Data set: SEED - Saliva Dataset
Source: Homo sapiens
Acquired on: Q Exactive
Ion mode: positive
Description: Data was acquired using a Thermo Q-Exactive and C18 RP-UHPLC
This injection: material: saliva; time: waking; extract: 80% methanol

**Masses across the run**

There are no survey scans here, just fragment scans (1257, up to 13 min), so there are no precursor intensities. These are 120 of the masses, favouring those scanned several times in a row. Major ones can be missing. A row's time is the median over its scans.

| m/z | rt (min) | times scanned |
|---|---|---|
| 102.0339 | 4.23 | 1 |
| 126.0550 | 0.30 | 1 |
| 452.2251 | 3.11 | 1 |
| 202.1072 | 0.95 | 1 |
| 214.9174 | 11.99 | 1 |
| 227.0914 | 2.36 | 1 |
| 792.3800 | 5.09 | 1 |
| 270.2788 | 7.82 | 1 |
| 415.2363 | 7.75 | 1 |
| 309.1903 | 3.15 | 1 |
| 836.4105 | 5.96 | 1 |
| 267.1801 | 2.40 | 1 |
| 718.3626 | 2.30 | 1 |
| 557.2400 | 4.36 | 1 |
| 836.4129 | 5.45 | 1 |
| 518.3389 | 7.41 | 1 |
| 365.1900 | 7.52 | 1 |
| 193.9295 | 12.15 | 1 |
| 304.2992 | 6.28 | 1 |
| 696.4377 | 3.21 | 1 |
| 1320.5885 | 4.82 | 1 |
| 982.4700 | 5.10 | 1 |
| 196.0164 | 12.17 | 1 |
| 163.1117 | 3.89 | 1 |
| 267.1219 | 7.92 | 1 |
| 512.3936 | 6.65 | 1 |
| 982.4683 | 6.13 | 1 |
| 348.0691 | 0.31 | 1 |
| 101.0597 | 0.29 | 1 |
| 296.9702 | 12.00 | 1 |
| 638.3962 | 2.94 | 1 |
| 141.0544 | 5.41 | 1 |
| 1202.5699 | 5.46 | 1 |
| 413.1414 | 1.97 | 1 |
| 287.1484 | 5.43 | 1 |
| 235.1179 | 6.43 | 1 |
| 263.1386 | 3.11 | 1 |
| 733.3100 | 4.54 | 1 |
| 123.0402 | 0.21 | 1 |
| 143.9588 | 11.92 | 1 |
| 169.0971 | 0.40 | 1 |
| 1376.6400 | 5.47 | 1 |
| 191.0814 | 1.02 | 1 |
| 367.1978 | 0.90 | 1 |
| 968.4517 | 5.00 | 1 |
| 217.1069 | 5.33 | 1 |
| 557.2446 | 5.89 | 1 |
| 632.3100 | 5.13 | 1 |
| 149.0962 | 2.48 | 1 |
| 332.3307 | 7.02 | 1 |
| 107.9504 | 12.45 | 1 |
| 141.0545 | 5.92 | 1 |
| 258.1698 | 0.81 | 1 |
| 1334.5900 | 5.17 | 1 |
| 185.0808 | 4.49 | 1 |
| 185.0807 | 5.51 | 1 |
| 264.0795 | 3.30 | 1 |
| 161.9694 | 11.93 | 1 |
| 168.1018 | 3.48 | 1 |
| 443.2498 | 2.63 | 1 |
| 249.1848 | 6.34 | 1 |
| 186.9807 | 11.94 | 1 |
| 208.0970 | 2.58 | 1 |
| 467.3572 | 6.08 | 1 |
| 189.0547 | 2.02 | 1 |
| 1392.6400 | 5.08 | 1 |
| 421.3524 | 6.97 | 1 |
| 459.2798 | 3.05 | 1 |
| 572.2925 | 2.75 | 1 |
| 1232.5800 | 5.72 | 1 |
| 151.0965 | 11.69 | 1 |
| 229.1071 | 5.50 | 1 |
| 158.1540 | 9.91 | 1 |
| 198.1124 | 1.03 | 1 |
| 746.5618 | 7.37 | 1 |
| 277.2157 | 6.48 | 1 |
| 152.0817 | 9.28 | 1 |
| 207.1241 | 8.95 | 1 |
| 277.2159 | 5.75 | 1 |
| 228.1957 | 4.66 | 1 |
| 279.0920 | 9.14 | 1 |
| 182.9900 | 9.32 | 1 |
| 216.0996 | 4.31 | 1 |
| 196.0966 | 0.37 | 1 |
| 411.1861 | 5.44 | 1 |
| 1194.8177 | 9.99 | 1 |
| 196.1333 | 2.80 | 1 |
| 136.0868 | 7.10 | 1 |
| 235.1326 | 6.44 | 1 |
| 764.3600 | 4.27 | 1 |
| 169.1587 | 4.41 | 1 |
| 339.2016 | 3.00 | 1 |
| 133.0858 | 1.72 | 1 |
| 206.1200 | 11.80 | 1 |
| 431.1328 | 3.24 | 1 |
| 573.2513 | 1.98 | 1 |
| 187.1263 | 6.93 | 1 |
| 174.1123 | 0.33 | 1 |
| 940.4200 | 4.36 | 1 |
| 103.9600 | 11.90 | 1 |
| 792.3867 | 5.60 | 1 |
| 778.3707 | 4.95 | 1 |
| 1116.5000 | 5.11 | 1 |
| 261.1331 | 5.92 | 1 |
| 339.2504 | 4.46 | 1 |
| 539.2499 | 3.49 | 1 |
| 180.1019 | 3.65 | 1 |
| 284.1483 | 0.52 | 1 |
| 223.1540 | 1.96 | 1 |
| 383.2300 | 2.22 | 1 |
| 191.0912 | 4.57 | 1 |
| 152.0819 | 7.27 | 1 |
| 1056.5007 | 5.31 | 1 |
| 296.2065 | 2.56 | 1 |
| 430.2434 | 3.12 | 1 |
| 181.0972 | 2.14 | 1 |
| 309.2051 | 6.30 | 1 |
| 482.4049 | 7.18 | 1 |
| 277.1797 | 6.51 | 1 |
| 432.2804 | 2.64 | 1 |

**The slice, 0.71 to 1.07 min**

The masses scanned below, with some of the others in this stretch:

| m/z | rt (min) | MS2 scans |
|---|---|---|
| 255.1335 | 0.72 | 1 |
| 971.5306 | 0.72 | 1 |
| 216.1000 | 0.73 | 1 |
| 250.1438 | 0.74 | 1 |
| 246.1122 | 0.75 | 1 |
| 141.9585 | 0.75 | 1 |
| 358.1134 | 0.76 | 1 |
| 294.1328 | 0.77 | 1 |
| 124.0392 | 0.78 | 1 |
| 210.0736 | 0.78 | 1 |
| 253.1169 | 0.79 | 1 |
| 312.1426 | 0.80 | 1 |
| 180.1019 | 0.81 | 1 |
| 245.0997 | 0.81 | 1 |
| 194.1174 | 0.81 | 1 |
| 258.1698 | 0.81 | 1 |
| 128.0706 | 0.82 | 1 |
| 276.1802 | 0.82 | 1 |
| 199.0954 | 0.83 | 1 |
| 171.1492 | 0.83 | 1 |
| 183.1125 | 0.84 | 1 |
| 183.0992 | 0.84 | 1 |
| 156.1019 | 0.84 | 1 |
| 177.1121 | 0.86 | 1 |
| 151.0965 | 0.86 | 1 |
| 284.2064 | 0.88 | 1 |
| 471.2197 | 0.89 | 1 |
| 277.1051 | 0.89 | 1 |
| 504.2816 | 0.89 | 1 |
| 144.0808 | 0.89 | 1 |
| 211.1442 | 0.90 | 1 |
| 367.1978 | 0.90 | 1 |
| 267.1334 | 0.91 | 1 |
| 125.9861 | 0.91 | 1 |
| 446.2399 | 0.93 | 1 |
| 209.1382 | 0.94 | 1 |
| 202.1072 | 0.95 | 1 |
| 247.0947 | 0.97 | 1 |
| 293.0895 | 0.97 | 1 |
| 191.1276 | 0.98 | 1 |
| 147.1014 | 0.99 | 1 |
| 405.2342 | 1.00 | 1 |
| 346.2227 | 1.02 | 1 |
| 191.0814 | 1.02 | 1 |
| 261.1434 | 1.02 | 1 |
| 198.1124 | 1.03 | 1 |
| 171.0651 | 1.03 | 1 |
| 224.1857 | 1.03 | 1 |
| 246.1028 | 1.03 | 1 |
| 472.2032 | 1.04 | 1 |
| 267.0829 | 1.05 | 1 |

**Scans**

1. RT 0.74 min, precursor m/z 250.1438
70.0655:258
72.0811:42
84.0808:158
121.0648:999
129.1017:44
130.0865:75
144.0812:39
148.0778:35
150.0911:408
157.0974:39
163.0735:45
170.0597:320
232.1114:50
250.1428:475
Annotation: Composition C14H20NO3+; not identified further. Confidence 0.99.
Fragment ions: 70.0655 C4H8N+ | 72.0811 C4H10N+ | 84.0808 C5H10N+ | 121.0648 C8H9O+ | 130.0865 C6H12NO2+ | 150.0911 C9H12NO+ | 170.0597 C11H8NO+ | 250.1428 C14H20NO3+ (precursor)

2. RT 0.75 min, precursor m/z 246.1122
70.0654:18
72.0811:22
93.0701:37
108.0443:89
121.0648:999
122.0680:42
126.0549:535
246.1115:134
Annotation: Tentative composition C14H16NO3+. Confidence 0.83.
Fragment ions: 108.0443 C6H6NO+ | 121.0648 C8H9O+ | 126.0549 C6H8NO2+ | 246.1115 C14H16NO3+ (precursor)

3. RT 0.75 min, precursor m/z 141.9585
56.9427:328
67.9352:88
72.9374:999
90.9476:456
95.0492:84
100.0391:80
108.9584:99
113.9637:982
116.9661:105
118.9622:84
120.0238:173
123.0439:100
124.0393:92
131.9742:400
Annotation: Reads as inorganic or metal-containing ion. Confidence 0.80.

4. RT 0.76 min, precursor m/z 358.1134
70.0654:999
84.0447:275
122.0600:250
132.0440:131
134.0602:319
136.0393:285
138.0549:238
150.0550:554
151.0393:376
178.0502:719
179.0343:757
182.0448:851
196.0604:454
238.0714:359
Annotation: Composition C15H20NO9+; not identified further. Confidence 1.00. Class: Carboxylic acids and derivatives.
Fragment ions: 70.0654 C4H8N+ | 84.0447 C4H6NO+ | 122.0600 C7H8NO+ | 132.0440 C8H6NO+ | 134.0602 C8H8NO+ | 136.0393 C7H6NO2+ | 138.0549 C7H8NO2+ | 150.0550 C8H8NO2+ | 151.0393 C8H7O3+ | 178.0502 C9H8NO3+ | 179.0343 C9H7O4+ | 182.0448 C8H8NO4+ | 196.0604 C9H10NO4+ | 238.0714 C11H12NO5+

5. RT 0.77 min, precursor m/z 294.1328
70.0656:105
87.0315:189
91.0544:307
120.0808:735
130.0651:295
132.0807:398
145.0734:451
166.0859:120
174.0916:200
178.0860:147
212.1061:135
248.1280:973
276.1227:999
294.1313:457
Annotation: Composition C15H20NO5+; not identified further. Confidence 0.99.
Fragment ions: 70.0656 C4H8N+ | 91.0544 C7H7+ | 120.0808 C8H10N+ | 130.0651 C9H8N+ | 132.0807 C9H10N+ | 166.0859 C9H12NO2+ | 174.0916 C11H12NO+ | 178.0860 C10H12NO2+ | 212.1061 C14H14NO+ | 248.1280 C14H18NO3+ (loss of CH2O2) | 276.1227 C15H18NO4+ (loss of H2O) | 294.1313 C15H20NO5+ (precursor)

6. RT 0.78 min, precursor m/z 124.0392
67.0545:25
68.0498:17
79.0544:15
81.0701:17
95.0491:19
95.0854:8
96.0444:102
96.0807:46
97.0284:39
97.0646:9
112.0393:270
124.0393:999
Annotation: Composition C6H6NO2+; not identified further. Confidence 0.98.
Structure candidates for C6H5NO2 [M+H]+, most likely first: 5-hydroxypyridine-2-carbaldehyde, O=Cc1ccc(O)cn1: 0.10 | 3-hydroxypyridine-2-carbaldehyde, O=Cc1ncccc1O: 0.04 | 4-oxo-1H-pyridine-2-carbaldehyde, O=Cc1cc(=O)cc[nH]1: 0.04 | [1,3]dioxolo[4,5-b]pyridine, c1cnc2c(c1)OCO2: 0.04 | none of these: 0.78
Fragment ions: 68.0498 C4H6N+ (loss of C2O2) | 96.0444 C5H6NO+ (loss of CO) | 97.0284 C5H5O2+ (loss of HCN) | 124.0393 C6H6NO2+ (precursor)

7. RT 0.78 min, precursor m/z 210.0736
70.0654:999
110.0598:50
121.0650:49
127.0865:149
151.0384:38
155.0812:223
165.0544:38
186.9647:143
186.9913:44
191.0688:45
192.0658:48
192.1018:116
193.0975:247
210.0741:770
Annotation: Ion C8H13NNaO4+, likely [M+Na]+ of C8H13NO4; structure open. Another ion of the same compound would help confirm this. Confidence 0.89.
Fragment ions: 70.0654 C4H8N+ | 110.0598 C6H8NO+ | 121.0650 C8H9O+ | 210.0741 C8H13NNaO4+ (precursor)

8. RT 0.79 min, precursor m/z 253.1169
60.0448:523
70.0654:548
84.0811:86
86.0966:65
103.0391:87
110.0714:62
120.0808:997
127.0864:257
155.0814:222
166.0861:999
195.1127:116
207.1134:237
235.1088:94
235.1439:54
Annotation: C12H16N2O4, [M+H]+: Ser-phe or an isomer (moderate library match). NC(CO)C(=O)NC(Cc1ccccc1)C(=O)O.
Fragment ions: 60.0448 C2H6NO+ | 70.0654 C4H8N+ | 84.0811 C5H10N+ | 86.0966 C5H12N+ | 120.0808 C8H10N+ | 166.0861 C9H12NO2+ (loss of C3H5NO2) | 195.1127 C10H15N2O2+ (loss of C2H2O2) | 207.1134 C11H15N2O2+ (loss of CH2O2)

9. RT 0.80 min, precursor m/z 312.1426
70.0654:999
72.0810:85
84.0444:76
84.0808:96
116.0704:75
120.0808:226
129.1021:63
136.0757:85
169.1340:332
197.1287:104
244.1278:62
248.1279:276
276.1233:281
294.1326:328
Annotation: Losses from the precursor: H2O to 294.1326, CH2O2 + H2O to 248.1279. Fragments with one fitting formula: 169.1340 C9H17N2O+, 136.0757 C8H10NO+, 129.1021 C6H13N2O+, 120.0808 C8H10N+, 116.0704 C5H10NO2+, 84.0808 C5H10N+, 84.0444 C4H6NO+, 72.0810 C4H10N+, 70.0654 C4H8N+. Commonly read as 120.0808 (phenylalanine immonium), 70.0654 (proline immonium), though other structures fit.

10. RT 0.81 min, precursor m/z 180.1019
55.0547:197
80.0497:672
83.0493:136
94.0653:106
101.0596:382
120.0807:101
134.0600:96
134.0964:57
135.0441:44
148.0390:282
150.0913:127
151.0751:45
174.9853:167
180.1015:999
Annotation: Ion C10H14NO2+, likely [M]+ of C10H14NO2; structure open. Confidence 0.75.
Structure candidates for C10H14NO2 [M]+, most likely first: carboxybutylpyridinium, O=C(O)CCCC[n+]1ccccc1: 0.39 | none of these: 0.61
Fragment ions: 55.0547 C4H7+ | 80.0497 C5H6N+ | 83.0493 C5H7O+ (loss of C5H7NO) | 94.0653 C6H8N+ (loss of C4H6O2) | 101.0596 C5H9O2+ (loss of C5H5N) | 120.0807 C8H10N+ (loss of C2H4O2) | 134.0600 C8H8NO+ (loss of C2H6O) | 134.0964 C9H12N+ (loss of CH2O2) | 135.0441 C8H7O2+ (loss of C2H7N) | 150.0913 C9H12NO+ (loss of CH2O) | 151.0751 C9H11O2+ (loss of CH3N) | 180.1015 C10H14NO2+ (precursor)

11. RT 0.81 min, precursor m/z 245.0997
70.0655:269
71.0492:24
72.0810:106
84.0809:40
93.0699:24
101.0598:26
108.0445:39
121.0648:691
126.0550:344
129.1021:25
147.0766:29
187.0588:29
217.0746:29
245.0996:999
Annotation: Fragments with one fitting formula: 126.0550 C6H8NO2+, 121.0648 C8H9O+, 108.0445 C6H6NO+, 84.0809 C5H10N+, 72.0810 C4H10N+, 70.0655 C4H8N+. Commonly read as 70.0655 (proline immonium), though other structures fit.

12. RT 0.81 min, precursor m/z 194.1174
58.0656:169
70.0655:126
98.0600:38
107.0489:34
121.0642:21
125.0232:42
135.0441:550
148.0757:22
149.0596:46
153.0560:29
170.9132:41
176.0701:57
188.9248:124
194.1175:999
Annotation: [M]+ of C11H16NO2; a weak lead is (4-carboxyphenyl)methyl-trimethylazanium, C[N+](C)(C)Cc1ccc(C(=O)O)cc1 or something close to it. Confidence 0.51.
Structure candidates for C11H16NO2 [M]+, most likely first: (4-carboxyphenyl)methyl-trimethylazanium, C[N+](C)(C)Cc1ccc(C(=O)O)cc1: 0.37 | (3-carboxyphenyl)methyl-trimethylazanium, C[N+](C)(C)Cc1cccc(C(=O)O)c1: 0.03 | none of these: 0.60
Fragment ions: 58.0656 C3H8N+ | 70.0655 C4H8N+ | 98.0600 C5H8NO+ (loss of C6H8O) | 107.0489 C7H7O+ (loss of C4H9NO) | 135.0441 C8H7O2+ (loss of C3H9N) | 149.0596 C9H9O2+ (loss of C2H7N) | 194.1175 C11H16NO2+ (precursor)

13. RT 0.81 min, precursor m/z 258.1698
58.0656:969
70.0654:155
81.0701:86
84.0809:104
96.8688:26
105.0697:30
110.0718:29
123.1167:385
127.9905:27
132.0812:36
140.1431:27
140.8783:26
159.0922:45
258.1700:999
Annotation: Ion C13H24NO4+, likely [M+H]+ of C13H23NO4; structure open. Confidence 0.97.
Structure candidates for C13H23NO4 [M+H]+, most likely first: 4-oxo-4-(2,2,6,6-tetramethylpiperidin-4-yl)oxybutanoic acid, CC1(C)CC(OC(=O)CCC(=O)O)CC(C)(C)N1: 0.39 | COC(=O)CC(=O)OC1CC(C)(C)NC(C)(C)C1: 0.07 | none of these: 0.54
Fragment ions: 58.0656 C3H8N+ | 70.0654 C4H8N+ | 81.0701 C6H9+ | 84.0809 C5H10N+ | 123.1167 C9H15+ | 258.1700 C13H24NO4+ (precursor)

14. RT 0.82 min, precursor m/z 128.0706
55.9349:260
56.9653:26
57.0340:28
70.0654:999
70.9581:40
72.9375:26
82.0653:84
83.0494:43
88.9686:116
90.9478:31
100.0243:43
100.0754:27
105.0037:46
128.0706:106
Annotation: Composition C6H10NO2+; not identified further. Confidence 1.00.
Fragment ions: 70.0654 C4H8N+ (loss of C2H2O2) | 82.0653 C5H8N+ (loss of CH2O2) | 83.0494 C5H7O+ (loss of CH3NO) | 128.0706 C6H10NO2+ (precursor)

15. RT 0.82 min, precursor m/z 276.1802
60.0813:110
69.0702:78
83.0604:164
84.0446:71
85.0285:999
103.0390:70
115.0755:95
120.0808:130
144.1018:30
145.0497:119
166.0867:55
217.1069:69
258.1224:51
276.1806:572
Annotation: CAR 6:0;O, C13H25NO5, [M+H]+; acylcarnitine by its class-specific fragments. The places of the oxygens and of any double bond are not determined.
Fragment ions: 60.0813 C3H10N+ | 69.0702 C5H9+ | 84.0446 C4H6NO+ | 85.0285 C4H5O2+ | 103.0390 C4H7O3+ | 115.0755 C6H11O2+ | 120.0808 C8H10N+ | 145.0497 C6H9O4+ | 217.1069 C10H17O5+ (loss of C3H9N) | 276.1806 C13H26NO5+ (precursor)

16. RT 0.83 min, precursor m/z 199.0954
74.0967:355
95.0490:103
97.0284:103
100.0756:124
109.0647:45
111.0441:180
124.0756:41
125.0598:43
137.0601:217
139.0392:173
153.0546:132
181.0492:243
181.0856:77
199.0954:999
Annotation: Tentative composition C10H15O4+. Confidence 0.76.
Fragment ions: 95.0490 C6H7O+ | 97.0284 C5H5O2+ | 109.0647 C7H9O+ (loss of C3H6O3) | 111.0441 C6H7O2+ (loss of C4H8O2) | 125.0598 C7H9O2+ (loss of C3H6O2) | 137.0601 C8H9O2+ (loss of C2H6O2) | 139.0392 C7H7O3+ (loss of C3H8O) | 153.0546 C8H9O3+ (loss of C2H6O) | 181.0856 C10H13O3+ (loss of H2O) | 199.0954 C10H15O4+ (precursor)

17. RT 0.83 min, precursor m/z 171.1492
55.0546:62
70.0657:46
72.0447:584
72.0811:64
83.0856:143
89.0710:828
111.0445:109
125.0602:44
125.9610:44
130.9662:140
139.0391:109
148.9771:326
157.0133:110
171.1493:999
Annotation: Ion C9H19N2O+, likely [M+H]+ of C9H18N2O; structure open. Confidence 0.95.
Structure candidates for C9H18N2O [M+H]+, most likely first: 3-Cyclohexyl-1,1-dimethylurea, CN(C)C(=O)NC1CCCCC1: 0.32 | none of these: 0.68
Fragment ions: 55.0546 C4H7+ | 70.0657 C4H8N+ | 72.0447 C3H6NO+ (loss of C6H13N) | 72.0811 C4H10N+ (loss of C5H9NO) | 83.0856 C6H11+ (loss of C3H8N2O) | 89.0710 C3H9N2O+ (loss of C6H10) | 171.1493 C9H19N2O+ (precursor)

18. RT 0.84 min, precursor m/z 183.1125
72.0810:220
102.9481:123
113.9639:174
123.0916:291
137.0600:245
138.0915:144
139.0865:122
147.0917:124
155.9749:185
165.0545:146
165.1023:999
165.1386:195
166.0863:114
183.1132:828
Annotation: Ion C9H15N2O2+, likely [M+H]+ of C9H14N2O2; structure open. Confidence 0.79.
Fragment ions: 72.0810 C4H10N+ | 123.0916 C7H11N2+ (loss of C2H4O2) | 137.0600 C8H9O2+ (loss of CH6N2) | 138.0915 C8H12NO+ (loss of CH3NO) | 139.0865 C7H11N2O+ (loss of C2H4O) | 147.0917 C9H11N2+ (loss of 2 H2O) | 165.1023 C9H13N2O+ (loss of H2O) | 166.0863 C9H12NO2+ (loss of NH3) | 183.1132 C9H15N2O2+ (precursor)

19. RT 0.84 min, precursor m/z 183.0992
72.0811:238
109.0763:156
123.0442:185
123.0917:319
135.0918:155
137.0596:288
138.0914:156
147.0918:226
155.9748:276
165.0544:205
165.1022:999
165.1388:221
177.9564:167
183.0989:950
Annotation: Reads as inorganic or metal-containing ion. This scan alone may not settle the call. Confidence 0.78.

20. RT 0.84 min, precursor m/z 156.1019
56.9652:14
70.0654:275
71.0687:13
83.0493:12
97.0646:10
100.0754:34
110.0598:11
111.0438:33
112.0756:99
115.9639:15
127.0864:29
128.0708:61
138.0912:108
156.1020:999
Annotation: Composition C8H14NO2+; not identified further. Confidence 0.99.
Fragment ions: 70.0654 C4H8N+ (loss of C4H6O2) | 83.0493 C5H7O+ (loss of C3H7NO) | 100.0754 C5H10NO+ (loss of C3H4O) | 111.0438 C6H7O2+ (loss of C2H7N) | 112.0756 C6H10NO+ (loss of C2H4O) | 128.0708 C6H10NO2+ (loss of C2H4) | 138.0912 C8H12NO+ (loss of H2O) | 156.1020 C8H14NO2+ (precursor)

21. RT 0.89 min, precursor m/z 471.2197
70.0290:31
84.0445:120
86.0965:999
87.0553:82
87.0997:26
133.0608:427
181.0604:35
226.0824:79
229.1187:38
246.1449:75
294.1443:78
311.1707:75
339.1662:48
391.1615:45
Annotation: Ion C19H31N6O8+, likely [M+H]+ of C19H30N6O8; structure open. Confidence 0.99. Class: Polypeptides.
Structure candidates for C19H30N6O8 [M+H]+, most likely first: CC(C)CC(NC(=O)C(CC(N)=O)NC(=O)C1CCC(=O)N1)C(=O)NC(CC(N)=O)C(=O)O (in silico): 0.20 | none of these: 0.80
Fragment ions: 84.0445 C4H6NO+ | 86.0965 C5H12N+ | 87.0553 C3H7N2O+ | 133.0608 C4H9N2O3+ | 226.0824 C9H12N3O4+ | 246.1449 C10H20N3O4+ | 294.1443 C14H20N3O4+ | 339.1662 C15H23N4O5+ | 391.1615 C18H23N4O6+

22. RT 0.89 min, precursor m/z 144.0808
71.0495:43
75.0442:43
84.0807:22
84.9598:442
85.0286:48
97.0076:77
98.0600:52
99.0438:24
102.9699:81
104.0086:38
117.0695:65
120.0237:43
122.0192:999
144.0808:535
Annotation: Tentative composition C10H10N+. Possibly formed in the source. Much of the strong signal is not assigned to this ion.

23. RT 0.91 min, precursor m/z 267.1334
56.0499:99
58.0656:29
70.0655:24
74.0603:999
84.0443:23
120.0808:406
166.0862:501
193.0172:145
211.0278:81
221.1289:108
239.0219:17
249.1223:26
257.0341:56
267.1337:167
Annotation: Level 2: H-Thr-Phe-OH | C13H18N2O4 | [M+H]+ | CC(O)C(N)C(=O)NC(Cc1ccccc1)C(=O)O No standard was run, so an isomer is possible. Class: Organic acids and derivatives > Carboxylic acids and derivatives.
Fragment ions: 56.0499 C3H6N+ | 58.0656 C3H8N+ | 70.0655 C4H8N+ | 74.0603 C3H8NO+ | 84.0443 C4H6NO+ | 120.0808 C8H10N+ phenylalanine immonium | 166.0862 C9H12NO2+ (piece *NC(Cc1ccccc1)C(=O)O) | 221.1289 C12H17N2O2+ (loss of CH2O2) | 267.1337 C13H19N2O4+ (precursor)

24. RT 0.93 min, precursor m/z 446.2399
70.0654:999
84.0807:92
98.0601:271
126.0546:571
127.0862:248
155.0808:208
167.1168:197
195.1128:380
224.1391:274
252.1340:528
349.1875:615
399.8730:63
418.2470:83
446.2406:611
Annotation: Ion C22H32N5O5+, likely [M+H]+ of C22H31N5O5; structure open. Confidence 0.99. Class: Carboxylic acids and derivatives.
Structure candidates for C22H31N5O5 [M+H]+, most likely first: O=C1NCC(=O)N2CCCC2C(=O)N2CCCC2C(=O)N2CCCC2C(=O)N2CCCC12 (in silico): 0.20 | none of these: 0.80
Fragment ions: 70.0654 C4H8N+ | 84.0807 C5H10N+ | 98.0601 C5H8NO+ | 126.0546 C6H8NO2+ | 127.0862 C6H11N2O+ | 155.0808 C7H11N2O2+ | 167.1168 C7H13N5+• | 195.1128 C10H15N2O2+ | 224.1391 C11H18N3O2+ | 252.1340 C12H18N3O3+ | 349.1875 C17H25N4O4+ (loss of C5H7NO) | 446.2406 C22H32N5O5+ (precursor)

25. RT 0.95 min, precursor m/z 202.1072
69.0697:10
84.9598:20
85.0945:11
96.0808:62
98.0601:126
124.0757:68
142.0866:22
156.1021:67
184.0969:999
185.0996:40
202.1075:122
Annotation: Composition C9H16NO4+; not identified further. Confidence 1.00.
Fragment ions: 96.0808 C6H10N+ | 98.0601 C5H8NO+ | 124.0757 C7H10NO+ (loss of C2H6O3) | 156.1021 C8H14NO2+ (loss of CH2O2) | 184.0969 C9H14NO3+ (loss of H2O) | 202.1075 C9H16NO4+ (precursor)

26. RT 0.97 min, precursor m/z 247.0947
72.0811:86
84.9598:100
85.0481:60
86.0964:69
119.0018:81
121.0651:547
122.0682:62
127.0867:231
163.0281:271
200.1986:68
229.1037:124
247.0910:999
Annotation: Fragments with one fitting formula: 127.0867 C6H11N2O+, 121.0651 C8H9O+, 86.0964 C5H12N+, 72.0811 C4H10N+.

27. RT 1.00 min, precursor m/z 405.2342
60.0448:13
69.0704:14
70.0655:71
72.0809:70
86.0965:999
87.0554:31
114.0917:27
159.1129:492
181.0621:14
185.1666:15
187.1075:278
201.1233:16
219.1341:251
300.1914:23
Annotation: Ion C17H33N4O7+, likely [M+H]+ of C17H32N4O7; structure open. Confidence 1.00. Class: Polypeptides.
Structure candidates for C17H32N4O7 [M+H]+, most likely first: CC(C)CC(NC(=O)C(NC(=O)C(N)CO)C(C)C)C(=O)NC(CO)C(=O)O: 0.44 | CCC(C)C(NC(=O)C(NC(=O)C(N)CO)C(C)C)C(=O)NC(CO)C(=O)O (in silico): 0.04 | none of these: 0.52
Fragment ions: 70.0655 C4H8N+ | 72.0809 C4H10N+ | 86.0965 C5H12N+ | 159.1129 C7H15N2O2+ | 187.1075 C8H15N2O3+ | 219.1341 C9H19N2O4+

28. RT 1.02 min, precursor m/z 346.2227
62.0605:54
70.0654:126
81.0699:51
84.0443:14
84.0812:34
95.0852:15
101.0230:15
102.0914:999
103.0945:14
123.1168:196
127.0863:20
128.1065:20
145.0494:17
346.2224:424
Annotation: Ion C17H32NO6+, likely [M+H]+ of C17H31NO6; structure open. Confidence 0.99.
Structure candidates for C17H31NO6 [M+H]+, most likely first: CC1(C)CC(OC(=O)CCC(=O)OCCO)CC(C)(C)N1CCO (in silico): 0.16 | CC1(C)CC(OCCOC(=O)CCC(=O)O)CC(C)(C)N1CCO (in silico): 0.05 | none of these: 0.79
Fragment ions: 62.0605 C2H8NO+ | 70.0654 C4H8N+ | 81.0699 C6H9+ | 102.0914 C5H12NO+ | 123.1168 C9H15+ | 346.2224 C17H32NO6+ (precursor)

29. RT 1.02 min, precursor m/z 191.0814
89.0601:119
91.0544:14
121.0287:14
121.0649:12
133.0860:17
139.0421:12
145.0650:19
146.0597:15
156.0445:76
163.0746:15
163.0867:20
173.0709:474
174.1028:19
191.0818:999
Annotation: Ion C10H11N2O2+, likely [M+H]+ of C10H10N2O2; structure open. Confidence 0.75.
Fragment ions: 156.0445 C10H6NO+ (loss of H2O + NH3) | 163.0867 C9H11N2O+ (loss of CO) | 173.0709 C10H9N2O+ (loss of H2O) | 191.0818 C10H11N2O2+ (precursor)

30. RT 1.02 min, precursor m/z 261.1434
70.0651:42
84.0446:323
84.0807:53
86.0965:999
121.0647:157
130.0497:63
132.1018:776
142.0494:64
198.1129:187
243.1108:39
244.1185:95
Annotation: [M+H]+ of gamma-Glutamylleucine (C11H20N2O5); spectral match. CC(C)CC(NC(=O)CCC(N)C(=O)O)C(=O)O Regioisomers cannot be ruled out by MS2.
Fragment ions: 84.0446 C4H6NO+ | 86.0965 C5H12N+ | 130.0497 C5H8NO3+ | 132.1018 C6H14NO2+ | 142.0494 C6H8NO3+ | 198.1129 C10H16NO3+ (loss of CH5NO2) | 244.1185 C11H18NO5+ (loss of NH3)

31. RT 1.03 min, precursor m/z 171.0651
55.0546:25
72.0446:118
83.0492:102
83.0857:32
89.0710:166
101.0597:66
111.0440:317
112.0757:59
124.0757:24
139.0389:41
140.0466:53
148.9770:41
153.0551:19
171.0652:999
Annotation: Ion C8H11O4+, likely [M+H]+ of C8H10O4; structure open. Confidence 0.90.
Structure candidates for C8H10O4 [M+H]+, most likely first: COc1cc(O)cc(OC)c1O: 0.06 | 2,5-dimethoxybenzene-1,3-diol, COc1cc(O)c(OC)c(O)c1: 0.04 | 3,5-dimethoxybenzene-1,2-diol, COc1cc(O)c(O)c(OC)c1: 0.04 | none of these: 0.86
Fragment ions: 55.0546 C4H7+ | 83.0492 C5H7O+ (loss of C3H4O3) | 83.0857 C6H11+ (loss of C2O4) | 101.0597 C5H9O2+ (loss of C3H2O2) | 111.0440 C6H7O2+ (loss of C2H4O2) | 139.0389 C7H7O3+ (loss of CH4O) | 140.0466 C7H8O3+• | 153.0551 C8H9O3+ (loss of H2O) | 171.0652 C8H11O4+ (precursor)

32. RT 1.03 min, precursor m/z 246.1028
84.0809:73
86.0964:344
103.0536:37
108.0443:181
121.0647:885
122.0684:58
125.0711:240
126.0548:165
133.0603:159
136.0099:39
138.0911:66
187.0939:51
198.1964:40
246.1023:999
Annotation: Fragments with one fitting formula: 125.0711 C6H9N2O+.

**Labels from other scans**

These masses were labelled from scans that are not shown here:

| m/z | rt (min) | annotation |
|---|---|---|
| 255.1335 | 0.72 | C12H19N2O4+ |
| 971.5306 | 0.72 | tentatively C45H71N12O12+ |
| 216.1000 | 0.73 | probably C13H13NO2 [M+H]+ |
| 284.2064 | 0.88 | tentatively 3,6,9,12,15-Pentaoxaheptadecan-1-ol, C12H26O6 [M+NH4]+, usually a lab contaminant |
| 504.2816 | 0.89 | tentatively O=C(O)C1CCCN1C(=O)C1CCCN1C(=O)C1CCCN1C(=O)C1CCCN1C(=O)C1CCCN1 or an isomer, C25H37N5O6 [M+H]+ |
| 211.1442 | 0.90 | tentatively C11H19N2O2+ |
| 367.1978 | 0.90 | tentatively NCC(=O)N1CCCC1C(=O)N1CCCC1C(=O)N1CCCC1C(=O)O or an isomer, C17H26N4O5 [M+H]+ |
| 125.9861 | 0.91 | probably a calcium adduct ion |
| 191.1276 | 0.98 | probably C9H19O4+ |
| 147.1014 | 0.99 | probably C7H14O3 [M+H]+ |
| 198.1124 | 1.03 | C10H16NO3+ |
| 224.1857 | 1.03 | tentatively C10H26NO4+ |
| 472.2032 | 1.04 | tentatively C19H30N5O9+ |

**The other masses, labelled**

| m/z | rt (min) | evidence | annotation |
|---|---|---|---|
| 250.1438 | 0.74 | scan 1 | C14H20NO3+ |
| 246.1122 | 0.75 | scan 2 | tentatively C14H16NO3+ |
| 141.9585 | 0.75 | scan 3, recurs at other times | probably an inorganic or metal-containing ion (perhaps background, or a peak's tail) |
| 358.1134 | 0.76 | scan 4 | C15H20NO9+ |
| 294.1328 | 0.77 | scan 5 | C15H20NO5+ |
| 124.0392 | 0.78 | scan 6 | C6H6NO2+ |
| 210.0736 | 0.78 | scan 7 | probably C8H13NO4 [M+Na]+ |
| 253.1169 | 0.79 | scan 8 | tentatively Ser-phe or an isomer, C12H16N2O4 [M+H]+ |
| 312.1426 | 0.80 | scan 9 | unlabelled |
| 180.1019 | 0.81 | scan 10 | probably C10H14NO2 [M]+ |
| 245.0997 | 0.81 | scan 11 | unlabelled |
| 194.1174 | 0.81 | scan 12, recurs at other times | tentatively (4-carboxyphenyl)methyl-trimethylazanium or an isomer, C11H16NO2 [M]+, usually a lab contaminant (perhaps background, or a peak's tail) |
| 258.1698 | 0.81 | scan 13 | probably C13H23NO4 [M+H]+ |
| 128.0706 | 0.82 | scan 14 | C6H10NO2+ |
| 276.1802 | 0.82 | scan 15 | CAR 6:0;O, C13H25NO5 [M+H]+ |
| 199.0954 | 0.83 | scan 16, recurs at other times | tentatively C10H15O4+ (perhaps background, or a peak's tail) |
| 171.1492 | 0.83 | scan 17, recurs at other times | probably C9H18N2O [M+H]+ (perhaps background, or a peak's tail) |
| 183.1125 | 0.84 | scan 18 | probably C9H14N2O2 [M+H]+ |
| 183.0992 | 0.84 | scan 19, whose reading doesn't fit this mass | unlabelled |
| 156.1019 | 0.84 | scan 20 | C8H14NO2+ |
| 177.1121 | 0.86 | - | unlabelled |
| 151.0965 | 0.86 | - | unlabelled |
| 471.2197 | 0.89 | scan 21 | probably C19H30N6O8 [M+H]+ |
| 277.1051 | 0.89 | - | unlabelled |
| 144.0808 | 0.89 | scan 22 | tentatively C10H10N+ (the spectrum may be mixed) |
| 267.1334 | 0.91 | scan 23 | putatively H-Thr-Phe-OH, C13H18N2O4 [M+H]+ |
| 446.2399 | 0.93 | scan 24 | probably C22H31N5O5 [M+H]+ |
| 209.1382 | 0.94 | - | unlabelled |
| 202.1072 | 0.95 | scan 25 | C9H16NO4+ |
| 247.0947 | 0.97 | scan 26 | unlabelled |
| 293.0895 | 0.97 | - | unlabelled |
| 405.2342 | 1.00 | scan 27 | probably C17H32N4O7 [M+H]+ |
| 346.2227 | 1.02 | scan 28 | probably C17H31NO6 [M+H]+ |
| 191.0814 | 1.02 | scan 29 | probably C10H10N2O2 [M+H]+ |
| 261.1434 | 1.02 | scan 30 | putatively gamma-Glutamylleucine or an isomer, C11H20N2O5 [M+H]+ |
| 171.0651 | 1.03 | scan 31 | probably C8H10O4 [M+H]+ |
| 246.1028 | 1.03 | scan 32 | unlabelled |
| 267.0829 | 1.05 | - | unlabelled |